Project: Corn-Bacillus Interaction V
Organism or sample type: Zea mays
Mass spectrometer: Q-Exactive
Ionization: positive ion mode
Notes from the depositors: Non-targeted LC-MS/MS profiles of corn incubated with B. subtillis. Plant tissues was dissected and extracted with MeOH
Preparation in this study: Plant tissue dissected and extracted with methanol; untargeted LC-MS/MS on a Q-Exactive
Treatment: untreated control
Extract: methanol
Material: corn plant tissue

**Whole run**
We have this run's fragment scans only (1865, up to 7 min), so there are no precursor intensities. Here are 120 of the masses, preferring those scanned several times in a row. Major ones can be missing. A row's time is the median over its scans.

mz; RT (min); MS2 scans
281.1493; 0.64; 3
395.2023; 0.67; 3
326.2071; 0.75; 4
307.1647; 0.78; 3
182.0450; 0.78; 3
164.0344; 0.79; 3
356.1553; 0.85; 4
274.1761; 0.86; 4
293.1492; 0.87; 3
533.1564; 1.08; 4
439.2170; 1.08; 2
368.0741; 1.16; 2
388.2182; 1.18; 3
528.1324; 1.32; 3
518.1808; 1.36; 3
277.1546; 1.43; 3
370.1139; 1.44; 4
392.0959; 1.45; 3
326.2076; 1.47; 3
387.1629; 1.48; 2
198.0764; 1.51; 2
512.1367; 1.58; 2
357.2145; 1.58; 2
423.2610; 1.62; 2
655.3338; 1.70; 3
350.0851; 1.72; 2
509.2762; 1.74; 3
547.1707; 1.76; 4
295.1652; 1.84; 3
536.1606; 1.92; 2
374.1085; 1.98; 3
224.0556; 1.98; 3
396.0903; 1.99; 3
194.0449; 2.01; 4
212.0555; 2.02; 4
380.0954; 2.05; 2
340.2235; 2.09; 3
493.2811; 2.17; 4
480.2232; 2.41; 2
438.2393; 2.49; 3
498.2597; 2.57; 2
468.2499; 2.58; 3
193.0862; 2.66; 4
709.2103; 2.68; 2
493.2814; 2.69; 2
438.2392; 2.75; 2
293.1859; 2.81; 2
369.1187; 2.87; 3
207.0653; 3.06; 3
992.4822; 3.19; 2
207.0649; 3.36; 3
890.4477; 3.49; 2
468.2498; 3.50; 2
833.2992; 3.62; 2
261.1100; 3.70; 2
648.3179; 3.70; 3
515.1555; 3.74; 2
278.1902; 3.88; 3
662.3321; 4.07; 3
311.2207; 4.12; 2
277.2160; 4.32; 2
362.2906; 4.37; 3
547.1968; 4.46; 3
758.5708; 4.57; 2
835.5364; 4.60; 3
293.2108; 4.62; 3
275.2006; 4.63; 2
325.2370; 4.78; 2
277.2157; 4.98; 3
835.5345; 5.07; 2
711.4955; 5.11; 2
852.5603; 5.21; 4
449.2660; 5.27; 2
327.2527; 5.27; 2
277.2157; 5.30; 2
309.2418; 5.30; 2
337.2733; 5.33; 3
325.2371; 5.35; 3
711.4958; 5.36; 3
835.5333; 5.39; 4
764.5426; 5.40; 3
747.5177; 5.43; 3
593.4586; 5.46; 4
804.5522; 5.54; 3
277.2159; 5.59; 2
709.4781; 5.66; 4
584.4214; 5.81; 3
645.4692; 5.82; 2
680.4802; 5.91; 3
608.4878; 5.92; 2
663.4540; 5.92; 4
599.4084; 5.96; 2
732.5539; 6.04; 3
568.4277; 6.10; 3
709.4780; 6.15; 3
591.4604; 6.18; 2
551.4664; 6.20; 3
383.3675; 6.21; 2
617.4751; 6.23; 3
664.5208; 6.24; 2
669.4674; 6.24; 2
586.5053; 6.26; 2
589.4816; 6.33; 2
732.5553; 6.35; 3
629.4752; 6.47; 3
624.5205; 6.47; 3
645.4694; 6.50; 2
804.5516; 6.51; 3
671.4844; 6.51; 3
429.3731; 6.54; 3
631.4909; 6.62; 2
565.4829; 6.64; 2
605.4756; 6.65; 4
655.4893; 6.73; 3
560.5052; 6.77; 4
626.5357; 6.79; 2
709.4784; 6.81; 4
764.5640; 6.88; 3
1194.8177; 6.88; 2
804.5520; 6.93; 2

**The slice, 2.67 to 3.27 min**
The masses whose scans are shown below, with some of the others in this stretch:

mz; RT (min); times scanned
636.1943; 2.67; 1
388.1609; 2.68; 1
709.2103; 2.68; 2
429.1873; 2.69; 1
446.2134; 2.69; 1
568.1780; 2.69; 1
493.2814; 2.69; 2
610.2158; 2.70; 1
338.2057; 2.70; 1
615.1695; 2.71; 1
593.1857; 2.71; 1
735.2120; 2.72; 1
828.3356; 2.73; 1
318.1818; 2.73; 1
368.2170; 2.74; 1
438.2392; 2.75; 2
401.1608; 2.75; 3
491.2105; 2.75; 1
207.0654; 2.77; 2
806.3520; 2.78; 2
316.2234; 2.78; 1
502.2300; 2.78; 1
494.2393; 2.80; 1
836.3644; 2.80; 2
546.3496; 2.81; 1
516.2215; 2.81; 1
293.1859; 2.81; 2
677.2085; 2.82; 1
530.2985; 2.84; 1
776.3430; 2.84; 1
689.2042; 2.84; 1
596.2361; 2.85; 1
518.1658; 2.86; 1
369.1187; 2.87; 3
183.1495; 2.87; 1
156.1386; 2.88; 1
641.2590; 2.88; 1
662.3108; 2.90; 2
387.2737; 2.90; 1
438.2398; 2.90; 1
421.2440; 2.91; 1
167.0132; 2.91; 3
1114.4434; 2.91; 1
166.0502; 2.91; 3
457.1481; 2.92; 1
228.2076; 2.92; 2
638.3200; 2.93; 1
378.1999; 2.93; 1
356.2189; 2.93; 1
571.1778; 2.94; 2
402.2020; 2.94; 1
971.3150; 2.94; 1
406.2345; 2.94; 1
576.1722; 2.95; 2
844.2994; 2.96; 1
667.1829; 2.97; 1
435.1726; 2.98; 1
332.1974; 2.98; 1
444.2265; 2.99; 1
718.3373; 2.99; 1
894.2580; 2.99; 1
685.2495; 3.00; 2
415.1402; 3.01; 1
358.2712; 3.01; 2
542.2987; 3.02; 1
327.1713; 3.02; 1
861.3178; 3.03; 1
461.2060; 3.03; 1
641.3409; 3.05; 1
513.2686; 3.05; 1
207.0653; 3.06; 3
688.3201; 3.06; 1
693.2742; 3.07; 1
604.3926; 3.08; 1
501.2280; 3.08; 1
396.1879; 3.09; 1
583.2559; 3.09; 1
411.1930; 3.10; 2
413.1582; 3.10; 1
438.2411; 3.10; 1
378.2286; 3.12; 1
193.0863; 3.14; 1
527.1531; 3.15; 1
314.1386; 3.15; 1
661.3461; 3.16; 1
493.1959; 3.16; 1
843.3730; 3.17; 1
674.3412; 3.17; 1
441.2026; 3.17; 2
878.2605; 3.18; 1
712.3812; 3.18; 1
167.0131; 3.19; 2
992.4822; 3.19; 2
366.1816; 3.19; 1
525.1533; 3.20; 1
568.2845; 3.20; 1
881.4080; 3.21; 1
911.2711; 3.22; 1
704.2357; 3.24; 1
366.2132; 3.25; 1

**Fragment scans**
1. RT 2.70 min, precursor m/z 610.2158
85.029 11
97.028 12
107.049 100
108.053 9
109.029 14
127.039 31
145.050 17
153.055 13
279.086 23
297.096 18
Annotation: Ion formula probably C28H36NO14+.
Annotated peaks: 85.029 C4H5O2+ | 97.028 C5H5O2+ | 107.049 C7H7O+ | 109.029 C6H5O2+ | 127.039 C6H7O3+ | 145.050 C6H9O4+ | 153.055 C8H9O3+ | 279.086 C14H15O6+ | 297.096 C14H17O7+

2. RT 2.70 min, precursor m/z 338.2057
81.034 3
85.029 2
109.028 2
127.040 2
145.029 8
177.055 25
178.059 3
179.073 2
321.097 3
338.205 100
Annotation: Likely formula C15H29N3O4 ([M+Na]+, ion C15H29N3NaO4+). This ion alone may not settle the call.
Annotated peaks: 81.034 C5H5O+ | 85.029 C4H5O2+ | 109.028 C6H5O2+ | 145.029 C9H5O2+ | 177.055 C10H9O3+ | 338.205 C15H29N3NaO4+ precursor

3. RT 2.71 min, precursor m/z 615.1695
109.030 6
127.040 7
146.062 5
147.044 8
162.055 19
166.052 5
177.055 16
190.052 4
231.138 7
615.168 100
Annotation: Composition C28H32NaO14+; not identified further. This ion alone may not settle the call.

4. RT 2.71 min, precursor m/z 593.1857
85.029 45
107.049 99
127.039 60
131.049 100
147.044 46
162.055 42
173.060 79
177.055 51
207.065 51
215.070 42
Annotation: Likely formula C28H32O14 ([M+H]+, ion C28H33O14+).
Annotated peaks: 85.029 C4H5O2+ | 107.049 C7H7O+ | 127.039 C6H7O3+ | 131.049 C9H7O+ | 147.044 C9H7O2+ | 173.060 C11H9O2+ | 177.055 C10H9O3+ | 207.065 C11H11O4+ | 215.070 C13H11O3+

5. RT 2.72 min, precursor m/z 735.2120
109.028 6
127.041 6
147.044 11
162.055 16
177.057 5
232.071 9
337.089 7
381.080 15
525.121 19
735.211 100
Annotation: Fragments with one fitting formula: 109.028 C6H5O2+.

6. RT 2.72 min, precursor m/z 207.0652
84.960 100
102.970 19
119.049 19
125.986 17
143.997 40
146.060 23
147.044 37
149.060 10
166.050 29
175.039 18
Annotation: Likely calcium adduct ion: CaC5H15N2O4+.

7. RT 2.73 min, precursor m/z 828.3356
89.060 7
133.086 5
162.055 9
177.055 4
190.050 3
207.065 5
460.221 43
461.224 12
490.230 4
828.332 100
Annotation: Likely formula C42H51N3O13 ([M+Na]+, ion C42H51N3NaO13+). This ion alone may not settle the call.
Annotated peaks: 89.060 C4H9O2+ | 133.086 C6H13O3+ | 162.055 C9H8NO2+ | 177.055 C10H9O3+ | 190.050 C10H8NO3+ | 207.065 C11H11O4+ | 460.221 C25H31N3NaO4+ | 828.332 C42H51N3NaO13+ precursor

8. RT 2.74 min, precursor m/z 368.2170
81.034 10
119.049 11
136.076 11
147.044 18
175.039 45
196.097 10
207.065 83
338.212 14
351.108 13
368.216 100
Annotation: Fragments with one fitting formula: 136.076 C8H10NO+, 81.034 C5H5O+.

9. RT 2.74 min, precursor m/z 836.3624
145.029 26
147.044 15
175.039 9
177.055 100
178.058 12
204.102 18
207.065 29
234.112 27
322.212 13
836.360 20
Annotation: Likely formula C43H53N3O14 ([M+H]+, ion C43H54N3O14+). A better scan would help confirm this.
Annotated peaks: 145.029 C9H5O2+ | 147.044 C9H7O2+ | 175.039 C10H7O3+ | 177.055 C10H9O3+ | 204.102 C12H14NO2+ | 207.065 C11H11O4+ | 234.112 C13H16NO3+ | 322.212 C17H28N3O3+ | 836.360 C43H54N3O14+ precursor

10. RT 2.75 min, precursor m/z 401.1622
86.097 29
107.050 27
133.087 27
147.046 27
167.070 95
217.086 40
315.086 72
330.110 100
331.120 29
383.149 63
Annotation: Not annotated.

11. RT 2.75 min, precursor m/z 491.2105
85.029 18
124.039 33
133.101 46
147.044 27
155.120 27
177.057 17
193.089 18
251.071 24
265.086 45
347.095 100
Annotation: Likely formula C20H36O12 ([M+Na]+, ion C20H36NaO12+). This ion alone may not settle the call.
Annotated peaks: 85.029 C4H5O2+ | 133.101 C10H13+ | 147.044 C9H7O2+ | 251.071 C16H11O3+ | 265.086 C17H13O3+ | 347.095 C12H20NaO10+

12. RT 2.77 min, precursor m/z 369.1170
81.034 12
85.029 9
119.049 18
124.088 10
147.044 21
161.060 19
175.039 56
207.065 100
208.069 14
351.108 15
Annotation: Composition C17H21O9+; not identified further.
Annotated peaks: 81.034 C5H5O+ | 85.029 C4H5O2+ | 119.049 C8H7O+ | 147.044 C9H7O2+ | 161.060 C10H9O2+ | 175.039 C10H7O3+ | 207.065 C11H11O4+ | 351.108 C17H19O8+ (H2O lost)

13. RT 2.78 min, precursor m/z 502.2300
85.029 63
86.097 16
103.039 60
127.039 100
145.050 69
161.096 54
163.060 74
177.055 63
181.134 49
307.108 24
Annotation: Likely formula C23H32O11 ([M+NH4]+, ion C23H36NO11+).
Annotated peaks: 85.029 C4H5O2+ | 103.039 C4H7O3+ | 127.039 C6H7O3+ | 145.050 C6H9O4+ | 161.096 C11H13O+ | 163.060 C6H11O5+ | 177.055 C10H9O3+

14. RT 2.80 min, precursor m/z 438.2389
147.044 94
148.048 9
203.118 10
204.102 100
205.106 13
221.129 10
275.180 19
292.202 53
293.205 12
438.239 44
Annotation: [M+H]+ of C25H31N3O4. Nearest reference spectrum Dicoumaroyl Spermidine, O=C(C=Cc1ccc(O)cc1)NCCCCNCCCNC(=O)C=Cc1ccc(O)cc1; the fit is partial, so an isomer is as likely.
Annotated peaks: 147.044 C9H7O2+ | 203.118 C12H15N2O+ | 204.102 C12H14NO2+ | 221.129 C12H17N2O2+ | 275.180 C21H23+ | 292.202 C16H26N3O2+ | 438.239 C25H32N3O4+ precursor

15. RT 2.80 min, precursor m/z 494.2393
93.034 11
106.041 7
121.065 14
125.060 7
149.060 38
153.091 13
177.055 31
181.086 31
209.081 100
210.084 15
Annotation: Likely formula C25H32O9 ([M+NH4]+, ion C25H36NO9+).
Chance of each structure for C25H32O9 [M+NH4]+: COc1cc(C(OC(C)=O)C(C)Oc2c(OC)cc(C=CCO)cc2OC)cc(OC)c1OC: 12% | other: 88%
Annotated peaks: 93.034 C6H5O+ | 121.065 C8H9O+ | 125.060 C7H9O2+ | 149.060 C9H9O2+ | 153.091 C9H13O2+ | 177.055 C10H9O3+ | 181.086 C10H13O3+ | 209.081 C11H13O4+

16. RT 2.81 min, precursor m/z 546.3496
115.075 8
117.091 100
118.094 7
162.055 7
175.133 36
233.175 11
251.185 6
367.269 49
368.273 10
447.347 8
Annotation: Likely formula C24H48O12 ([M+NH4]+, ion C24H52NO12+).
Chance of each structure for C24H48O12 [M+NH4]+: CC(CO)OCC(C)OCC(C)OCC(C)OCC(C)OCC(C)OC1OC(CO)C(O)C(O)C1O (in silico): 8% | CC(O)COC(C)COC(C)COC(C)COC(C)COC(C)COC1OC(CO)C(O)C(O)C1O (in silico): 8% | other: 84%
Annotated peaks: 115.075 C6H11O2+ | 117.091 C6H13O2+ | 162.055 C9H8NO2+ | 175.133 C9H19O3+ | 233.175 C12H25O4+ | 251.185 C12H27O5+ | 367.269 C18H39O7+

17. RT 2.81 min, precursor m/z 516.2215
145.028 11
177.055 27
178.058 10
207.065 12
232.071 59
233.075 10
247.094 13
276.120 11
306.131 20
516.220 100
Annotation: [M+Na]+ of C25H35NO9, probably COc1cc(C(NCCO)C(CO)Oc2c(OC)cc(C=CCO)cc2OC)cc(OC)c1OC.
Chance of each structure for C25H35NO9 [M+Na]+: COc1cc(C(NCCO)C(CO)Oc2c(OC)cc(C=CCO)cc2OC)cc(OC)c1OC: 72% | other: 28%
Annotated peaks: 145.028 C9H5O2+ | 177.055 C10H9O3+ | 207.065 C11H11O4+ | 232.071 C11H13NaO4+• | 247.094 C12H16NaO4+ | 276.120 C13H19NNaO4+ | 306.131 C14H21NNaO5+ | 516.220 C25H35NNaO9+ precursor

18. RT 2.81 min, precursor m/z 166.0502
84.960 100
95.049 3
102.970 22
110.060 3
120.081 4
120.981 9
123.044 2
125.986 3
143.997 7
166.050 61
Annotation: Likely calcium adduct ion: CaC2H12N3O3+.

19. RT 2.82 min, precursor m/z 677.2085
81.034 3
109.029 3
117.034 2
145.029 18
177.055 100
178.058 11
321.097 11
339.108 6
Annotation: [M+H-H2O]+ of C32H38O17: helonioside A, COc1cc(C=CC(=O)OCC2OC(CO)(OC3OC(CO)C(O)C(O)C3O)C(OC(=O)C=Cc3ccc(O)c(OC)c3)C2O)ccc1O, or an isomer much like it. Likely class: Cinnamic acids and derivatives.
Annotated peaks: 145.029 C9H5O2+ | 177.055 C10H9O3+ | 321.097 C16H17O7+ | 339.108 C16H19O8+

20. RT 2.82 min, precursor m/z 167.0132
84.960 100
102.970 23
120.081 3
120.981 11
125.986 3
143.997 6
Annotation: Likely inorganic or metal-containing ion.

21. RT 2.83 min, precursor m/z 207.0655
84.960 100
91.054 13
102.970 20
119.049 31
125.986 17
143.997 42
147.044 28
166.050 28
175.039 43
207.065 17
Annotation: Likely calcium adduct ion: CaC5H15N2O4+.

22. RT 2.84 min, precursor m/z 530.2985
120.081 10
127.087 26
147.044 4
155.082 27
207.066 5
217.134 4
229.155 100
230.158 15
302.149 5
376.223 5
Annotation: Likely formula C27H39N5O6 ([M+H]+, ion C27H40N5O6+).
Chance of each structure for C27H39N5O6 [M+H]+: CCC(C)C(NC(=O)C1CCCN1C(=O)C(Cc1ccccc1)NC(=O)C1CCCN1C(=O)CN)C(=O)O: 49% | CC(C)CC(NC(=O)C1CCCN1C(=O)C(Cc1ccccc1)NC(=O)C1CCCN1C(=O)CN)C(=O)O: 21% | other: 30%
Annotated peaks: 120.081 C8H10N+ | 127.087 C6H11N2O+ | 155.082 C7H11N2O2+ | 207.066 C11H11O4+ | 229.155 C11H21N2O3+ | 302.149 C16H20N3O3+ | 376.223 C20H30N3O4+

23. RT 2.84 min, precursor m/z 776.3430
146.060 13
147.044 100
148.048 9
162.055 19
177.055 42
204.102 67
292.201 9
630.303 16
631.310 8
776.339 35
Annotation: Likely formula C41H49N3O12 ([M+H]+, ion C41H50N3O12+).
Annotated peaks: 146.060 C9H8NO+ | 147.044 C9H7O2+ | 162.055 C9H8NO2+ | 177.055 C10H9O3+ | 204.102 C12H14NO2+ | 292.201 C16H26N3O2+ | 630.303 C32H44N3O10+ | 776.339 C41H50N3O12+ precursor

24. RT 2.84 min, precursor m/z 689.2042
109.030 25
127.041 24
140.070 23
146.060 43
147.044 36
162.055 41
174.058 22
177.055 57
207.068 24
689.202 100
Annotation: Unassigned.

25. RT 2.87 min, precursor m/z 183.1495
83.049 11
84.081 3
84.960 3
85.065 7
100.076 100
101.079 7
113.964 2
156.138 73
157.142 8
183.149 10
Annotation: Likely formula C10H18N2O ([M+H]+, ion C10H19N2O+).
Annotated peaks: 83.049 C5H7O+ | 85.065 C5H9O+ (C5H10N2 lost) | 100.076 C5H10NO+ (C5H9N lost) | 156.138 C9H18NO+ (HCN lost) | 183.149 C10H19N2O+ precursor

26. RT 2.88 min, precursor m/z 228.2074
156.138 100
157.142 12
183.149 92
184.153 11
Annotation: Ion formula probably C12H26N3O+.
Annotated peaks: 156.138 C9H18NO+ (C3H8N2 lost) | 183.149 C10H19N2O+ (C2H7N lost)

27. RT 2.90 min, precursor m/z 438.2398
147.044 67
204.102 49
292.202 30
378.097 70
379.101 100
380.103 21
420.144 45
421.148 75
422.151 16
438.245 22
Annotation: Ion formula probably C25H32N3O4+. Much of the strong signal is not assigned to this ion.

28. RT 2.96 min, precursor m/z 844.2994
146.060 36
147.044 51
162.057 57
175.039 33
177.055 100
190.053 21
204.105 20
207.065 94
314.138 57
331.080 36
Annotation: Likely formula C41H49NO18 ([M+H]+, ion C41H50NO18+).
Annotated peaks: 146.060 C9H8NO+ | 147.044 C9H7O2+ | 175.039 C10H7O3+ | 177.055 C10H9O3+ | 207.065 C11H11O4+ | 314.138 C18H20NO4+ | 331.080 C17H15O7+

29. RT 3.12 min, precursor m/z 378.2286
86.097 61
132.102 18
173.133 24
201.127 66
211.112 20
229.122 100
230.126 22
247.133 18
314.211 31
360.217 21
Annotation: Likely formula C21H31NO5 ([M+H]+, ion C21H32NO5+).
Annotated peaks: 86.097 C5H12N+ | 132.102 C6H14NO2+ | 173.133 C13H17+ | 201.127 C14H17O+ | 229.122 C15H17O2+ | 247.133 C15H19O3+ | 314.211 C20H28NO2+ (CH2O2 + H2O lost) | 360.217 C21H30NO4+ (H2O lost)

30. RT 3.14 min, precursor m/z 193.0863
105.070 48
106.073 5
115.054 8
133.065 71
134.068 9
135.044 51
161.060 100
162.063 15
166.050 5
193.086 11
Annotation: Composition C11H13O3+; not identified further. Likely class: Phenols.
Annotated peaks: 105.070 C8H9+ (C3H4O3 lost) | 115.054 C9H7+ (C2H6O3 lost) | 133.065 C9H9O+ (C2H4O2 lost) | 135.044 C8H7O2+ (C3H6O lost) | 161.060 C10H9O2+ (CH4O lost) | 193.086 C11H13O3+ precursor

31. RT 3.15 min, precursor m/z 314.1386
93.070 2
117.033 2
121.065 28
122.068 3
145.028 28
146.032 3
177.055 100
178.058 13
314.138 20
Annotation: [M+H]+, C18H19NO4, COc1cc(C=CC(=O)NCCc2ccc(O)cc2)ccc1O, feruloyltyramine [level 2].
Annotated peaks: 93.070 C7H9+ | 117.033 C8H5O+ | 121.065 C8H9O+ | 145.028 C9H5O2+ | 177.055 C10H9O3+ feruloyl acylium | 314.138 C18H20NO4+ precursor

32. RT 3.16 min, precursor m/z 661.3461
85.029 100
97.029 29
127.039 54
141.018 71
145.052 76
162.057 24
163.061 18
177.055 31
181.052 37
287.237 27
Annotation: Fragments with one fitting formula: 127.039 C6H7O3+, 97.029 C5H5O2+, 85.029 C4H5O2+.

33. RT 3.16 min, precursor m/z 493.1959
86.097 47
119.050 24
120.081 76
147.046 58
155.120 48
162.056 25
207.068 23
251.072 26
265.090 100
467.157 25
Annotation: Fragments with one fitting formula: 120.081 C8H10N+, 86.097 C5H12N+. Possible markers: 120.081 (phenylalanine immonium), 86.097 (leucine or isoleucine immonium).

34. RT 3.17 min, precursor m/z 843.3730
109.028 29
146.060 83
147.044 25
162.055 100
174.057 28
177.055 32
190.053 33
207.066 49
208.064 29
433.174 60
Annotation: Fragments with one fitting formula: 109.028 C6H5O2+.

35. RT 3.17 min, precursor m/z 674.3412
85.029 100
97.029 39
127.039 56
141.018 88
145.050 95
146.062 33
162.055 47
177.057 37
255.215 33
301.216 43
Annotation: Ion formula probably C32H52NO14+.
Annotated peaks: 85.029 C4H5O2+ | 97.029 C5H5O2+ | 127.039 C6H7O3+ | 141.018 C6H5O4+ | 145.050 C6H9O4+ | 162.055 C9H8NO2+ | 177.057 C13H7N+• | 301.216 C20H29O2+

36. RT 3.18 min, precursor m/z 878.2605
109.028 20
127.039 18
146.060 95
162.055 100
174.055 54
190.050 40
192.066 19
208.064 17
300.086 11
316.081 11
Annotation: Fragments with one fitting formula: 127.039 C6H7O3+, 109.028 C6H5O2+.

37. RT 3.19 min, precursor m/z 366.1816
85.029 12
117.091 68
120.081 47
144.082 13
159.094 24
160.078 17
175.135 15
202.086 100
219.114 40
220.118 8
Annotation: Fragments with one fitting formula: 120.081 C8H10N+, 117.091 C6H13O2+, 85.029 C4H5O2+. Possible markers: 120.081 (phenylalanine immonium).

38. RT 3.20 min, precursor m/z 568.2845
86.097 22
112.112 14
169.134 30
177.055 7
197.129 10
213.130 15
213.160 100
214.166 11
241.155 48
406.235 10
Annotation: Ion formula probably C27H42N3O10+.
Annotated peaks: 86.097 C5H12N+ | 112.112 C7H14N+ | 169.134 C9H17N2O+ | 177.055 C10H9O3+ | 197.129 C10H17N2O2+ | 213.160 C11H21N2O2+ | 241.155 C12H21N2O3+ | 406.235 C21H32N3O5+

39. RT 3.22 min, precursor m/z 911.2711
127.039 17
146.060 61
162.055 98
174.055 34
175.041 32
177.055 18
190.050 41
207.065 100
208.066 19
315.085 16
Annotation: Fragments with one fitting formula: 127.039 C6H7O3+.

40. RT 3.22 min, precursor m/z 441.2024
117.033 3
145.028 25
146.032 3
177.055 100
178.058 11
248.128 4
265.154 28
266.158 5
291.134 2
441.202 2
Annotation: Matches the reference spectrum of Diferuloyl putrescine. Formula C24H28N2O6, ion [M+H]+, structure c1cc(C=CC(=O)NCCCCNC(=O)C=Cc2ccc(O)c(OC)c2)cc(OC)c1O.
Annotated peaks: 117.033 C8H5O+ | 145.028 C9H5O2+ | 177.055 C10H9O3+ feruloyl acylium | 248.128 C14H18NO3+ | 265.154 C14H21N2O3+ | 291.134 C15H19N2O4+ | 441.202 C24H29N2O6+ precursor

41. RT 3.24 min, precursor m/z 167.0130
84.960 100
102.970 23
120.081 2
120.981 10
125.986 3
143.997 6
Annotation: Likely inorganic or metal-containing ion.

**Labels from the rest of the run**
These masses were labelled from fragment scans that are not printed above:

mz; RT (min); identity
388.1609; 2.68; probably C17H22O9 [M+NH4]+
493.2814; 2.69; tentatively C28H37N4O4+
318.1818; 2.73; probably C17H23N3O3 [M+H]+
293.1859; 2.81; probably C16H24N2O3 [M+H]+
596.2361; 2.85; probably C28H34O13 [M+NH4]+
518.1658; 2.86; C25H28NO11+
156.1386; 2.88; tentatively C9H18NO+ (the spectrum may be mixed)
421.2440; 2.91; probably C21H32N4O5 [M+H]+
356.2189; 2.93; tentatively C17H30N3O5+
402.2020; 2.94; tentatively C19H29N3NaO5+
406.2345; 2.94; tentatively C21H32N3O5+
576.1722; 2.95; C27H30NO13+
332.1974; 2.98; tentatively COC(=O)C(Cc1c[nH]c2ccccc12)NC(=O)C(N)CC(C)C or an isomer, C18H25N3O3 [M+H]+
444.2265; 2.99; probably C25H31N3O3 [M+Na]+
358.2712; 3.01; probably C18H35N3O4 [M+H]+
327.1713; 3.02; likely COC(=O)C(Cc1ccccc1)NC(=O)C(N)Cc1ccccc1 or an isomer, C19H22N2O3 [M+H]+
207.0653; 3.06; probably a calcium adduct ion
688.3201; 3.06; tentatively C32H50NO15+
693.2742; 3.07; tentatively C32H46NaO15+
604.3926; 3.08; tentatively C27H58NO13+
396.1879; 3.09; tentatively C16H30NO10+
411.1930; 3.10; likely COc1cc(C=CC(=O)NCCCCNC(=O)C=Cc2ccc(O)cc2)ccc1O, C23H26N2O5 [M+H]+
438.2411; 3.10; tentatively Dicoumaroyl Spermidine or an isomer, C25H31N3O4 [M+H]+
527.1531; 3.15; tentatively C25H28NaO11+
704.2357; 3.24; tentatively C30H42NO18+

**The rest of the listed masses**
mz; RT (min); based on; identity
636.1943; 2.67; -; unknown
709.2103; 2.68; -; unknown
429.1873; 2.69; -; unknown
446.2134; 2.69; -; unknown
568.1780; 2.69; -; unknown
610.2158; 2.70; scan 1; tentatively C28H36NO14+
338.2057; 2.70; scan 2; probably C15H29N3O4 [M+Na]+
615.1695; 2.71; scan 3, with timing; probably [M+Na]+ of the molecule that gives 593.1857 (C28H32O14)
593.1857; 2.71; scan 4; probably C28H32O14 [M+H]+
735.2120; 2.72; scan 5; unknown
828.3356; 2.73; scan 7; probably C42H51N3O13 [M+Na]+
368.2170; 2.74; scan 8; unknown
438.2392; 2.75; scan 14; tentatively Dicoumaroyl Spermidine or an isomer, C25H31N3O4 [M+H]+
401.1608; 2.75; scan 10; unknown
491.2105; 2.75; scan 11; probably C20H36O12 [M+Na]+
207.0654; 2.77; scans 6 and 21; probably a calcium adduct ion
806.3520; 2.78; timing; probably [M+H]+ of the molecule that gives 828.3356 (C42H51N3O13)
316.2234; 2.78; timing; probably [M+H]+ of the molecule that gives 338.2057 (C15H29N3O4)
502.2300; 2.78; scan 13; probably C23H32O11 [M+NH4]+
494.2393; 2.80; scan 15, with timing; probably [M+H]+ of the molecule that gives 516.2215 (C25H35NO9)
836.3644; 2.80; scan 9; probably C43H53N3O14 [M+H]+
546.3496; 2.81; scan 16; probably C24H48O12 [M+NH4]+
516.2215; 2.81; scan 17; likely COc1cc(C(NCCO)C(CO)Oc2c(OC)cc(C=CCO)cc2OC)cc(OC)c1OC, C25H35NO9 [M+Na]+
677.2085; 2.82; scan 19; helonioside A or an isomer, C32H38O17 [M+H-H2O]+
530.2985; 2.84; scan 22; probably C27H39N5O6 [M+H]+
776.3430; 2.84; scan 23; probably C41H49N3O12 [M+H]+
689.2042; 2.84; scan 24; unknown
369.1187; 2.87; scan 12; C17H21O9+
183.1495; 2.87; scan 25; probably C10H18N2O [M+H]+
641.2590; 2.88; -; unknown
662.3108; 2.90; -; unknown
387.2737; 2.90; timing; probably [2M+Na]+ of the molecule that gives 183.1495 (C10H18N2O)
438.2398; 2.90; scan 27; tentatively C25H32N3O4+ (the spectrum may be mixed)
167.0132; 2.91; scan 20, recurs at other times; probably an inorganic or metal-containing ion (perhaps background, or a peak's tail)
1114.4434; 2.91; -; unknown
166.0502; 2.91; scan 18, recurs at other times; probably a calcium adduct ion (perhaps background, or a peak's tail)
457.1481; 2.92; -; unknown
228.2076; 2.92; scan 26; tentatively C12H26N3O+
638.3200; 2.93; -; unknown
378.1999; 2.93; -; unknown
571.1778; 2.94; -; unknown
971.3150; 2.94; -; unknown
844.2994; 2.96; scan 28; probably C41H49NO18 [M+H]+
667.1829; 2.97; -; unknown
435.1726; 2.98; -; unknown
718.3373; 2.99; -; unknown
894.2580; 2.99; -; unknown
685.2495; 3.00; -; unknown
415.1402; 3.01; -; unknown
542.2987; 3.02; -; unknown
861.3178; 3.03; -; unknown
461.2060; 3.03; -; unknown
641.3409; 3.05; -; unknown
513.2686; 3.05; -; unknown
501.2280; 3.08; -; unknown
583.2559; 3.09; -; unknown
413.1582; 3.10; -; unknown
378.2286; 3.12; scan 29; probably C21H31NO5 [M+H]+
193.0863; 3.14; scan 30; C11H13O3+
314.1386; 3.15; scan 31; putatively feruloyltyramine, C18H19NO4 [M+H]+
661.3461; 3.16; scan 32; unknown
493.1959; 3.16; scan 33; unknown
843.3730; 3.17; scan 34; unknown
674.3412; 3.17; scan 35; tentatively C32H52NO14+
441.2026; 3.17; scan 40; putatively Diferuloyl putrescine, C24H28N2O6 [M+H]+
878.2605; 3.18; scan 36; unknown
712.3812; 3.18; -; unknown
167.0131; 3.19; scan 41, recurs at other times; probably an inorganic or metal-containing ion (perhaps background, or a peak's tail)
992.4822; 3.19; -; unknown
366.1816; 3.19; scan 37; unknown
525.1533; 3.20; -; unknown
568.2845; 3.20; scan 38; tentatively C27H42N3O10+
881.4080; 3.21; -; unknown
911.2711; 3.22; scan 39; unknown
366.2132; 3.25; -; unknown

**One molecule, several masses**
- At 2.70 min, 2 masses probably come from one molecule, C15H29N3O4: 338.2057 [M+Na]+ and 316.2234 [M+H]+.
- At 2.71 min, 2 masses probably come from one molecule, C28H32O14: 593.1857 [M+H]+ and 615.1695 [M+Na]+.
- At 2.73 min, 2 masses probably come from one molecule, C42H51N3O13: 828.3356 [M+Na]+ and 806.3520 [M+H]+.
- At 2.81 min, 2 masses probably come from one molecule, likely COc1cc(C(NCCO)C(CO)Oc2c(OC)cc(C=CCO)cc2OC)cc(OC)c1OC (C25H35NO9): 516.2215 [M+Na]+ and 494.2393 [M+H]+.
- At 2.87 min, 2 masses probably come from one molecule, C10H18N2O: 183.1495 [M+H]+ and 387.2737 [2M+Na]+.